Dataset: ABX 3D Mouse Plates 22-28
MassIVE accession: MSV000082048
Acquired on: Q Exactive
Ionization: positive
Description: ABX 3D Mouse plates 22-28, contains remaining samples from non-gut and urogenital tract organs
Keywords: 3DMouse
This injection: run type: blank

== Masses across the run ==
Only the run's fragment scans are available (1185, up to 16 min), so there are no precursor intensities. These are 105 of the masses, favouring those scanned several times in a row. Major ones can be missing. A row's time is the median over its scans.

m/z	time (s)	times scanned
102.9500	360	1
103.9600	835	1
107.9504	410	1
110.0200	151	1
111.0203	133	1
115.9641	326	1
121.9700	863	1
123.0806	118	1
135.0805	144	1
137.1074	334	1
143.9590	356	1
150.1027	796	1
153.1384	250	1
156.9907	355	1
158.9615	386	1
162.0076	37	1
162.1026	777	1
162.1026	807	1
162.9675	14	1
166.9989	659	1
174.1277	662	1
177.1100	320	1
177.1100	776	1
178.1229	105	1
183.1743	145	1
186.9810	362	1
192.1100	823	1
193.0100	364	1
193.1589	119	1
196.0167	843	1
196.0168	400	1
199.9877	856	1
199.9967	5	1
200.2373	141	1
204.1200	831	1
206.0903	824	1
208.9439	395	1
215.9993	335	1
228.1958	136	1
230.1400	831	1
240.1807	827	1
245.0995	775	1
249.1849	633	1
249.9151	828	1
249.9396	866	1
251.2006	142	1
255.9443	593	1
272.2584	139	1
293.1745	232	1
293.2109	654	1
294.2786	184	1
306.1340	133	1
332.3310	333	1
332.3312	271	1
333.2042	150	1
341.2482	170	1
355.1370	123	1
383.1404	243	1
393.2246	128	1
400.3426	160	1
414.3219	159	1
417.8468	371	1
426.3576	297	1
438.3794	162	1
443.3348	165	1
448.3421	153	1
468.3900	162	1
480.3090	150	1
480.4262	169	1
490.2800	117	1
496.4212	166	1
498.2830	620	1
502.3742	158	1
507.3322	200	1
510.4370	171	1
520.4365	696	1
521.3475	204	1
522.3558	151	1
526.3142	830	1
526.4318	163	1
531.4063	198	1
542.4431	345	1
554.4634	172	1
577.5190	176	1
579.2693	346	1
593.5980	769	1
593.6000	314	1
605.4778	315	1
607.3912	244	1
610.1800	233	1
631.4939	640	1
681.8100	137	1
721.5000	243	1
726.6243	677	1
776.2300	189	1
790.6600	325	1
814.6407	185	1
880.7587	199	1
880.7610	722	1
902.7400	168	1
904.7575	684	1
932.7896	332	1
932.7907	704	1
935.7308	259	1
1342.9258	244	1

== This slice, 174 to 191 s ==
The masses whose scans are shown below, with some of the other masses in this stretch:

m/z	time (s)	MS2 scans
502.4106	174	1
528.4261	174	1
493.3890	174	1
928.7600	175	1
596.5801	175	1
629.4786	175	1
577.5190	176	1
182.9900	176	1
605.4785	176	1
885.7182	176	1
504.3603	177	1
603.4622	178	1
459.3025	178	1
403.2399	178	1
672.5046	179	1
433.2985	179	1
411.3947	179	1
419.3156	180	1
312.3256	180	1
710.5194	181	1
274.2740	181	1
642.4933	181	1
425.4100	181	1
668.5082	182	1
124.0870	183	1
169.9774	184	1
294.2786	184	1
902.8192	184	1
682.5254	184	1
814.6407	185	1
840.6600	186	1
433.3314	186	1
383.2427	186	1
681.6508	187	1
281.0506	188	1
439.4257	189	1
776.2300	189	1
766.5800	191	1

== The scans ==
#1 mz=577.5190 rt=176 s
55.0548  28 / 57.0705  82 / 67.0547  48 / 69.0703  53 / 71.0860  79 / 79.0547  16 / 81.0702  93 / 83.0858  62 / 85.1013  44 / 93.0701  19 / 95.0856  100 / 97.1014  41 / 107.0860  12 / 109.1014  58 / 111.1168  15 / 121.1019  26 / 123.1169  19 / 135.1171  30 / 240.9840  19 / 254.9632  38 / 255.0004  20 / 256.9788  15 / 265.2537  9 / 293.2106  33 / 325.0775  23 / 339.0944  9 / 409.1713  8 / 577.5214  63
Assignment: The ion is C37H69O4+.
Peak formulas, by exact mass:
577.5214: C37H69O4+ (precursor)
293.2106: C18H29O3+
265.2537: C18H33O+
135.1171: C10H15+
123.1169: C9H15+
121.1019: C9H13+
111.1168: C8H15+
109.1014: C8H13+
107.0860: C8H11+
97.1014: C7H13+
95.0856: C7H11+
93.0701: C7H9+
85.1013: C6H13+
83.0858: C6H11+
81.0702: C6H9+
79.0547: C6H7+
71.0860: C5H11+
69.0703: C5H9+
67.0547: C5H7+
57.0705: C4H9+
55.0548: C4H7+

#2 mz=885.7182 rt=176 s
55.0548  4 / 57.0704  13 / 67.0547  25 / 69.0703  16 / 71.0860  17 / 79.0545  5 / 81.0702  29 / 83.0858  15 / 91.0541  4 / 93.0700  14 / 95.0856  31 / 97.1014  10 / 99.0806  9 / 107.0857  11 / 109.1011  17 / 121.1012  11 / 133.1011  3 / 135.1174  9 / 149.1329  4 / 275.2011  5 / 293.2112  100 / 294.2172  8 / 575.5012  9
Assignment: Fragments with one fitting formula: 135.1174 C10H15+, 121.1012 C9H13+, 109.1011 C8H13+, 107.0857 C8H11+, 99.0806 C6H11O+, 97.1014 C7H13+, 95.0856 C7H11+, 93.0700 C7H9+, 83.0858 C6H11+, 81.0702 C6H9+, 79.0545 C6H7+, 71.0860 C5H11+, 69.0703 C5H9+, 67.0547 C5H7+, 57.0704 C4H9+. No formula scored well. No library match.

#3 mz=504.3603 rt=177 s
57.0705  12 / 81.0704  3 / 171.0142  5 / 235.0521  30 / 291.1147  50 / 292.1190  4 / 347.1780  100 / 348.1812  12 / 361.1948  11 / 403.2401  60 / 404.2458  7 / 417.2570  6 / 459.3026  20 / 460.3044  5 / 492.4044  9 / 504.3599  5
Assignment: Neutral losses: C2H7N to 459.3026. Fragments with one fitting formula: 57.0705 C4H9+. Tentative formulas, best first: C30H51NO3P+, score 0.14. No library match.

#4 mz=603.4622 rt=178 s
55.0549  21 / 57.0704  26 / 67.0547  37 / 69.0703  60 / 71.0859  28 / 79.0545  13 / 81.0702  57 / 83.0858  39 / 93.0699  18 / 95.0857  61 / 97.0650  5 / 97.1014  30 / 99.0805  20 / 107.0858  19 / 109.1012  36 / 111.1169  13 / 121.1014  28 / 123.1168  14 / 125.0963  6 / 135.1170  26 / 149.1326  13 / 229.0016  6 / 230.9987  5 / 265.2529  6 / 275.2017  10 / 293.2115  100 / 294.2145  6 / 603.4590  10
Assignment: Tentative formulas, best first: C37H63O6+, score 0.88. Top candidate: [M+H]+ of C37H62O6. Assuming C37H63O6+: assigned product ions: 293.2115 C18H29O3+, 275.2017 C18H27O2+, 265.2529 C18H33O+, 149.1326 C11H17+, 135.1170 C10H15+, 125.0963 C8H13O+, 123.1168 C9H15+, 121.1014 C9H13+, 111.1169 C8H15+, 109.1012 C8H13+, 107.0858 C8H11+, 99.0805 C6H11O+, 97.1014 C7H13+, 97.0650 C6H9O+, 95.0857 C7H11+, 93.0699 C7H9+, 83.0858 C6H11+, 81.0702 C6H9+, 79.0545 C6H7+, 71.0859 C5H11+, 69.0703 C5H9+, 67.0547 C5H7+, 57.0704 C4H9+, 55.0549 C4H7+. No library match.

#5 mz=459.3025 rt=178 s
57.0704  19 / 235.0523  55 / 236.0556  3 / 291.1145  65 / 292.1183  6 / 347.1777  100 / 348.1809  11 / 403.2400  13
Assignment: C28H44O3P+; most likely C28H43O3P as [M+H]+. No structure assigned.
Peak formulas, by exact mass:
403.2400: C24H36O3P+ loss of C4H8
347.1777: C20H28O3P+
291.1145: C16H20O3P+
235.0523: C12H12O3P+
57.0704: C4H9+
Possible structures for C28H43O3P [M+H]+ (probability):
bis(2,4-ditert-butylphenyl) hydrogen phosphite, CC(C)(C)c1ccc(OP(O)Oc2ccc(C(C)(C)C)cc2C(C)(C)C)c(C(C)(C)C)c1, p=31%
bis(3,5-ditert-butylphenyl) hydrogen phosphite, CC(C)(C)c1cc(OP(O)Oc2cc(C(C)(C)C)cc(C(C)(C)C)c2)cc(C(C)(C)C)c1, p=3%
bis(3,4-ditert-butylphenyl) hydrogen phosphite, CC(C)(C)c1ccc(OP(O)Oc2ccc(C(C)(C)C)c(C(C)(C)C)c2)cc1C(C)(C)C, p=3%
not listed, p=63%

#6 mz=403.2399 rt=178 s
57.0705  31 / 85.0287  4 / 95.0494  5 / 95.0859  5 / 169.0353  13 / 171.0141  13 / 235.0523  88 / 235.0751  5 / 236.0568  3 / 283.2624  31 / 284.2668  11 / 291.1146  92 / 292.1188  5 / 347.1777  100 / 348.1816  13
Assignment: C24H36O3P+; most likely C24H35O3P as [M+H]+. No structure assigned. Class: Benzene and substituted derivatives.
Peak formulas, by exact mass:
347.1777: C20H28O3P+ loss of C4H8
291.1146: C16H20O3P+
235.0523: C12H12O3P+
95.0859: C7H11+
57.0705: C4H9+
Possible structures for C24H35O3P [M+H]+ (probability):
CC(C)(C)c1ccc(OP(O)Oc2ccc(C(C)(C)C)cc2C(C)(C)C)cc1, p=12%
CC(C)(C)c1ccc(OP(O)Oc2ccccc2C(C)(C)C)c(C(C)(C)C)c1, p=9%
CCCCOP(Oc1ccc(C(C)(C)C)cc1)Oc1ccc(C(C)(C)C)cc1 (in silico), p=4%
not listed, p=75%

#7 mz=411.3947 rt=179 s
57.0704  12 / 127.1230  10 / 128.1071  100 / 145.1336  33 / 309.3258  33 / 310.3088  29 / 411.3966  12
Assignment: C25H51N2O2+; most likely C25H50N2O2 as [M+H]+. No structure assigned.
Peak formulas, by exact mass:
411.3966: C25H51N2O2+ (precursor)
309.3258: C20H41N2+
145.1336: C7H17N2O+
128.1071: C7H14NO+
127.1230: C7H15N2+
57.0704: C4H9+

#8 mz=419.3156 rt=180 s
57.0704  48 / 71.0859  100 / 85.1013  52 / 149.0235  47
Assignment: The ion is C26H43O4+.
Peak formulas, by exact mass:
149.0235: C8H5O3+
85.1013: C6H13+
71.0859: C5H11+
57.0704: C4H9+

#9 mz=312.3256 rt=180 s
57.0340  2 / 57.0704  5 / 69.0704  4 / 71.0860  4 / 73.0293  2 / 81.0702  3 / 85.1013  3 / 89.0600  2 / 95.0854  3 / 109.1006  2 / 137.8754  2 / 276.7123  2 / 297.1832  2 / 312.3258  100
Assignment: The ion is C20H42NO+.
Peak formulas, by exact mass:
312.3258: C20H42NO+ (precursor)
109.1006: C8H13+
95.0854: C7H11+
85.1013: C6H13+
81.0702: C6H9+
71.0860: C5H11+
69.0704: C5H9+
57.0704: C4H9+
57.0340: C3H5O+

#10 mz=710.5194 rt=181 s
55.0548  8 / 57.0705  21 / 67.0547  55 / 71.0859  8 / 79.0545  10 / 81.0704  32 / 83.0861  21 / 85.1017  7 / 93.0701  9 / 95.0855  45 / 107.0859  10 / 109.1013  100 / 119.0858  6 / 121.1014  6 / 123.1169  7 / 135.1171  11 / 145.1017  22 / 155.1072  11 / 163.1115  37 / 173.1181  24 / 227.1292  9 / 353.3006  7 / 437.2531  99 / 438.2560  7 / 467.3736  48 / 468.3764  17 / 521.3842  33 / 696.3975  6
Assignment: Best ion formula, uncertain: C40H72NO9+.
Peak formulas, by exact mass:
521.3842: C31H53O6+
467.3736: C28H51O5+
437.2531: C24H37O7+
173.1181: C9H17O3+
163.1115: C11H15O+
155.1072: C9H15O2+
145.1017: C11H13+
135.1171: C10H15+
123.1169: C9H15+
121.1014: C9H13+
119.0858: C9H11+
109.1013: C8H13+
107.0859: C8H11+
95.0855: C7H11+
93.0701: C7H9+
85.1017: C6H13+
83.0861: C6H11+
81.0704: C6H9+
79.0545: C6H7+
71.0859: C5H11+
67.0547: C5H7+
57.0705: C4H9+
55.0548: C4H7+

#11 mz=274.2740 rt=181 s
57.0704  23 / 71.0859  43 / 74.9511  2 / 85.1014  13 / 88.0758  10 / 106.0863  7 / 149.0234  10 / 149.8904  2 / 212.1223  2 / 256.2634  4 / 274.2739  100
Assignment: The ion is C16H36NO2+.
Peak formulas, by exact mass:
274.2739: C16H36NO2+ (precursor)
256.2634: C16H34NO+ loss of H2O
106.0863: C4H12NO2+
88.0758: C4H10NO+
85.1014: C6H13+
71.0859: C5H11+
57.0704: C4H9+

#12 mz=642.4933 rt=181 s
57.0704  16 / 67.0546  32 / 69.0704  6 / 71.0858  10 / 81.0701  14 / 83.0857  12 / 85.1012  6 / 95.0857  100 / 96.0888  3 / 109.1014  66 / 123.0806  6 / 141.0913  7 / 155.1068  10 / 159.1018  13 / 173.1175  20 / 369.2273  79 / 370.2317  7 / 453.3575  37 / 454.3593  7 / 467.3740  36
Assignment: C36H68NO8+; most likely C36H64O8 as [M+NH4]+. No structure assigned.
Peak formulas, by exact mass:
467.3740: C28H51O5+
453.3575: C27H49O5+
369.2273: C20H33O6+
173.1175: C9H17O3+
159.1018: C8H15O3+
155.1068: C9H15O2+
141.0913: C8H13O2+
123.0806: C8H11O+
109.1014: C8H13+
95.0857: C7H11+
85.1012: C6H13+
83.0857: C6H11+
81.0701: C6H9+
71.0858: C5H11+
69.0704: C5H9+
67.0546: C5H7+
57.0704: C4H9+

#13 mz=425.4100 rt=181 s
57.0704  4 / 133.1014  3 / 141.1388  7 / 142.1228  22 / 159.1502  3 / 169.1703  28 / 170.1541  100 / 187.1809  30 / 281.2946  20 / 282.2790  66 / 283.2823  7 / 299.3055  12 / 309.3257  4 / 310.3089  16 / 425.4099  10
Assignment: C26H53N2O2+; most likely C26H52N2O2 as [M+H]+. No structure assigned.
Peak formulas, by exact mass:
425.4099: C26H53N2O2+ (precursor)
309.3257: C20H41N2+
299.3055: C18H39N2O+
282.2790: C18H36NO+
281.2946: C18H37N2+
187.1809: C10H23N2O+
170.1541: C10H20NO+
169.1703: C10H21N2+
142.1228: C8H16NO+
141.1388: C8H17N2+
57.0704: C4H9+
Possible structures for C26H52N2O2 [M+H]+ (probability):
CCCCCCCCCCCCCCCC(=O)NCCNC(=O)CCCCCCC (in silico), p=20%
not listed, p=80%

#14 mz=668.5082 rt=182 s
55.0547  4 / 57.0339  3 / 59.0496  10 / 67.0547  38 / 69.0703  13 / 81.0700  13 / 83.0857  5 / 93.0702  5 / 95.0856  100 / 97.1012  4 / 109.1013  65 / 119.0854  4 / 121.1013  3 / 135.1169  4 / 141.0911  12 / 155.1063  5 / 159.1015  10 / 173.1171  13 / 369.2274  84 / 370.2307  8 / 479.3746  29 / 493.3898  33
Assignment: Best ion formula, uncertain: C38H70NO8+.
Peak formulas, by exact mass:
493.3898: C30H53O5+
479.3746: C29H51O5+
369.2274: C20H33O6+
173.1171: C9H17O3+
159.1015: C8H15O3+
155.1063: C9H15O2+
141.0911: C8H13O2+
135.1169: C10H15+
109.1013: C8H13+
97.1012: C7H13+
95.0856: C7H11+
93.0702: C7H9+
83.0857: C6H11+
81.0700: C6H9+
69.0703: C5H9+
67.0547: C5H7+
59.0496: C3H7O+

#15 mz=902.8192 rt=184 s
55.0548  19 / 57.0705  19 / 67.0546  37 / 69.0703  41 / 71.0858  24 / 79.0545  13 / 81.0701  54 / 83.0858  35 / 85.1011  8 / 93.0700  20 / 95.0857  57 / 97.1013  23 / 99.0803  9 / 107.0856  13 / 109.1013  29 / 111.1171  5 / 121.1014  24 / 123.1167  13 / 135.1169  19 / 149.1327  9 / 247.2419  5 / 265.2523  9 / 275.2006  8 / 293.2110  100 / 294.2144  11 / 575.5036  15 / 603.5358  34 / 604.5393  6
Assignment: [M+NH4]+ of TG 54:3, C57H104O6 (rule-based lipid annotation).
Peak formulas, by exact mass:
603.5358: C39H71O4+
575.5036: C37H67O4+
293.2110: C18H29O3+
275.2006: C18H27O2+
265.2523: C18H33O+
247.2419: C18H31+
149.1327: C11H17+
135.1169: C10H15+
123.1167: C9H15+
121.1014: C9H13+
111.1171: C8H15+
109.1013: C8H13+
107.0856: C8H11+
99.0803: C6H11O+
97.1013: C7H13+
95.0857: C7H11+
93.0700: C7H9+
85.1011: C6H13+
83.0858: C6H11+
81.0701: C6H9+
79.0545: C6H7+
71.0858: C5H11+
69.0703: C5H9+
67.0546: C5H7+
57.0705: C4H9+
55.0548: C4H7+

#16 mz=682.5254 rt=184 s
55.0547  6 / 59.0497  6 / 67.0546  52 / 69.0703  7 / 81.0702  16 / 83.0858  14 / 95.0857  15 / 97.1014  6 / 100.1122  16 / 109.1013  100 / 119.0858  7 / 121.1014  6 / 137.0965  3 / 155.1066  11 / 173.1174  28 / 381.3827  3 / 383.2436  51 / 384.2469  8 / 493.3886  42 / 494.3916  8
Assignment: Best ion formula, uncertain: C39H72NO8+.
Peak formulas, by exact mass:
493.3886: C30H53O5+
383.2436: C21H35O6+
173.1174: C9H17O3+
155.1066: C9H15O2+
121.1014: C9H13+
119.0858: C9H11+
109.1013: C8H13+
97.1014: C7H13+
95.0857: C7H11+
83.0858: C6H11+
81.0702: C6H9+
69.0703: C5H9+
67.0546: C5H7+
59.0497: C3H7O+
55.0547: C4H7+

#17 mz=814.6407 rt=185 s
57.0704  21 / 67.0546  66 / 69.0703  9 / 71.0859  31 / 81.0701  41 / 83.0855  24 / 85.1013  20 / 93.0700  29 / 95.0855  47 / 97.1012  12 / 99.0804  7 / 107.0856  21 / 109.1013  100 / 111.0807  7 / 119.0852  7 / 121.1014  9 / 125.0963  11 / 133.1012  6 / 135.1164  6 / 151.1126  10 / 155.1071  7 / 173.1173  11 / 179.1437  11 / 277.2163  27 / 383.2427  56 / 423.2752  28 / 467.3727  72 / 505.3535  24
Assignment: C46H88NO10+; most likely C46H84O10 as [M+NH4]+. No structure assigned.
Peak formulas, by exact mass:
467.3727: C28H51O5+
423.2752: C24H39O6+
383.2427: C21H35O6+
277.2163: C18H29O2+
179.1437: C12H19O+
173.1173: C9H17O3+
155.1071: C9H15O2+
151.1126: C10H15O+
135.1164: C10H15+
133.1012: C10H13+
125.0963: C8H13O+
121.1014: C9H13+
119.0852: C9H11+
111.0807: C7H11O+
109.1013: C8H13+
107.0856: C8H11+
99.0804: C6H11O+
97.1012: C7H13+
95.0855: C7H11+
93.0700: C7H9+
85.1013: C6H13+
83.0855: C6H11+
81.0701: C6H9+
71.0859: C5H11+
69.0703: C5H9+
67.0546: C5H7+
57.0704: C4H9+

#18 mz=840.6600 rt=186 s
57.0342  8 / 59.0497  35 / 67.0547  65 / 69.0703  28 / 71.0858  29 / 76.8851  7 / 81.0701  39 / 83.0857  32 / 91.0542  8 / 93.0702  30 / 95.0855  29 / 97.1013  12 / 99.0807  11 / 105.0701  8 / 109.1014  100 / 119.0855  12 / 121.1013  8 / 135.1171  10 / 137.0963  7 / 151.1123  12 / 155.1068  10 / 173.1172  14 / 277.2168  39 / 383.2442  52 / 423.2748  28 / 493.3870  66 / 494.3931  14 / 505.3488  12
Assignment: C48H90NO10+; most likely C48H86O10 as [M+NH4]+. No structure assigned.
Peak formulas, by exact mass:
423.2748: C24H39O6+
383.2442: C21H35O6+
277.2168: C18H29O2+
173.1172: C9H17O3+
155.1068: C9H15O2+
151.1123: C10H15O+
137.0963: C9H13O+
135.1171: C10H15+
121.1013: C9H13+
119.0855: C9H11+
109.1014: C8H13+
105.0701: C8H9+
99.0807: C6H11O+
97.1013: C7H13+
95.0855: C7H11+
93.0702: C7H9+
91.0542: C7H7+
83.0857: C6H11+
81.0701: C6H9+
71.0858: C5H11+
69.0703: C5H9+
67.0547: C5H7+
59.0497: C3H7O+
57.0342: C3H5O+

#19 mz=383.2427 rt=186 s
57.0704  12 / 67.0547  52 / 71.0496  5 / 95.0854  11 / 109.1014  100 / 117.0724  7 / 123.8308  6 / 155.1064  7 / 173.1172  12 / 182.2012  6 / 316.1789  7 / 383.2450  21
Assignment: Tentative formulas, best first: C21H35O6+, score 0.87. Assuming C21H35O6+: fragment formulas: 173.1172 C9H17O3+, 155.1064 C9H15O2+, 109.1014 C8H13+, 95.0854 C7H11+, 71.0496 C4H7O+, 67.0547 C5H7+, 57.0704 C4H9+. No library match.

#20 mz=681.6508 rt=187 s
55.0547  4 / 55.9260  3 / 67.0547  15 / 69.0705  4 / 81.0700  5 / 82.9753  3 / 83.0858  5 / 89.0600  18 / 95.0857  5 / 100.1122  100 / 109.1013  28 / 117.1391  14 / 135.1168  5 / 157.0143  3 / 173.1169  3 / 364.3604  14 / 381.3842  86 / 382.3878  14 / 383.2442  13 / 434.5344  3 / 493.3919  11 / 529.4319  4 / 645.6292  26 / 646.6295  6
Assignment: [M+H]+ of C42H84N2O4; a weak lead is CCCCCCC(O)CCCCCCCCCCC(=O)NCCCCCCNC(=O)CCCCCCCCCCC(O)CCCCCC or something close to it.
Peak formulas, by exact mass:
645.6292: C42H81N2O2+ loss of 2 H2O
381.3842: C24H49N2O+
135.1168: C10H15+
117.1391: C6H17N2+
109.1013: C8H13+
100.1122: C6H14N+
95.0857: C7H11+
83.0858: C6H11+
81.0700: C6H9+
69.0705: C5H9+
67.0547: C5H7+
55.0547: C4H7+

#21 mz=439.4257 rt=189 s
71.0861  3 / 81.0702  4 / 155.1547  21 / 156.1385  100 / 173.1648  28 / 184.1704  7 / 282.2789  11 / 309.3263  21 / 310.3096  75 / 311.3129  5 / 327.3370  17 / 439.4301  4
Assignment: C27H55N2O2+; most likely C27H54N2O2 as [M+H]+. No structure assigned.
Peak formulas, by exact mass:
439.4301: C27H55N2O2+ (precursor)
327.3370: C20H43N2O+
310.3096: C20H40NO+
309.3263: C20H41N2+
282.2789: C18H36NO+
184.1704: C11H22NO+
173.1648: C9H21N2O+
156.1385: C9H18NO+
155.1547: C9H19N2+

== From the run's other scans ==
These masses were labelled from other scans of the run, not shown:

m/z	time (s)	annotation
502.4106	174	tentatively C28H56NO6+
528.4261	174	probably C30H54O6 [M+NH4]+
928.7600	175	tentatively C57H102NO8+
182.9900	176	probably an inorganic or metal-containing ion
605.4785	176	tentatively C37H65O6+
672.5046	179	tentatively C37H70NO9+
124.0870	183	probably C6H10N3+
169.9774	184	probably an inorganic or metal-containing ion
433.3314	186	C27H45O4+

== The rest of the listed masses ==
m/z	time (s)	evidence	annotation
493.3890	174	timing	probably [M+H-H2O]+ of the molecule that gives 528.4261 (C30H54O6)
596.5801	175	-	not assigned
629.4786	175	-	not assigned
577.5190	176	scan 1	C37H69O4+
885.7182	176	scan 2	not assigned
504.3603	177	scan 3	not assigned
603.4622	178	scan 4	not assigned
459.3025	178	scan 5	probably C28H43O3P [M+H]+
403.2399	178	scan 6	probably C24H35O3P [M+H]+
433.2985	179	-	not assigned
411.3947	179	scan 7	probably C25H50N2O2 [M+H]+
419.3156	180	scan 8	C26H43O4+
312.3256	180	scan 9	C20H42NO+
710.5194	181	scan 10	tentatively C40H72NO9+
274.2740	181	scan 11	C16H36NO2+
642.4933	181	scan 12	probably C36H64O8 [M+NH4]+
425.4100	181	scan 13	probably C26H52N2O2 [M+H]+
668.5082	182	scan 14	tentatively C38H70NO8+
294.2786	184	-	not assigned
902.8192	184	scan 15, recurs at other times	TG 54:3, C57H104O6 [M+NH4]+ (perhaps background, or a peak's tail)
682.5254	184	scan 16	tentatively C39H72NO8+
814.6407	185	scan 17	probably C46H84O10 [M+NH4]+
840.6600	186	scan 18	probably C48H86O10 [M+NH4]+
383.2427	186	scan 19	not assigned
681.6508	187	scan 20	tentatively CCCCCCC(O)CCCCCCCCCCC(=O)NCCCCCCNC(=O)CCCCCCCCCCC(O)CCCCCC or an isomer, C42H84N2O4 [M+H]+, usually a lab contaminant
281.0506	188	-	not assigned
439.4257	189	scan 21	probably C27H54N2O2 [M+H]+
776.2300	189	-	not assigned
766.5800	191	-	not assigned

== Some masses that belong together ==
- At 174 s, 2 masses probably come from one molecule, C30H54O6: 528.4261 [M+NH4]+ and 493.3890 [M+H-H2O]+.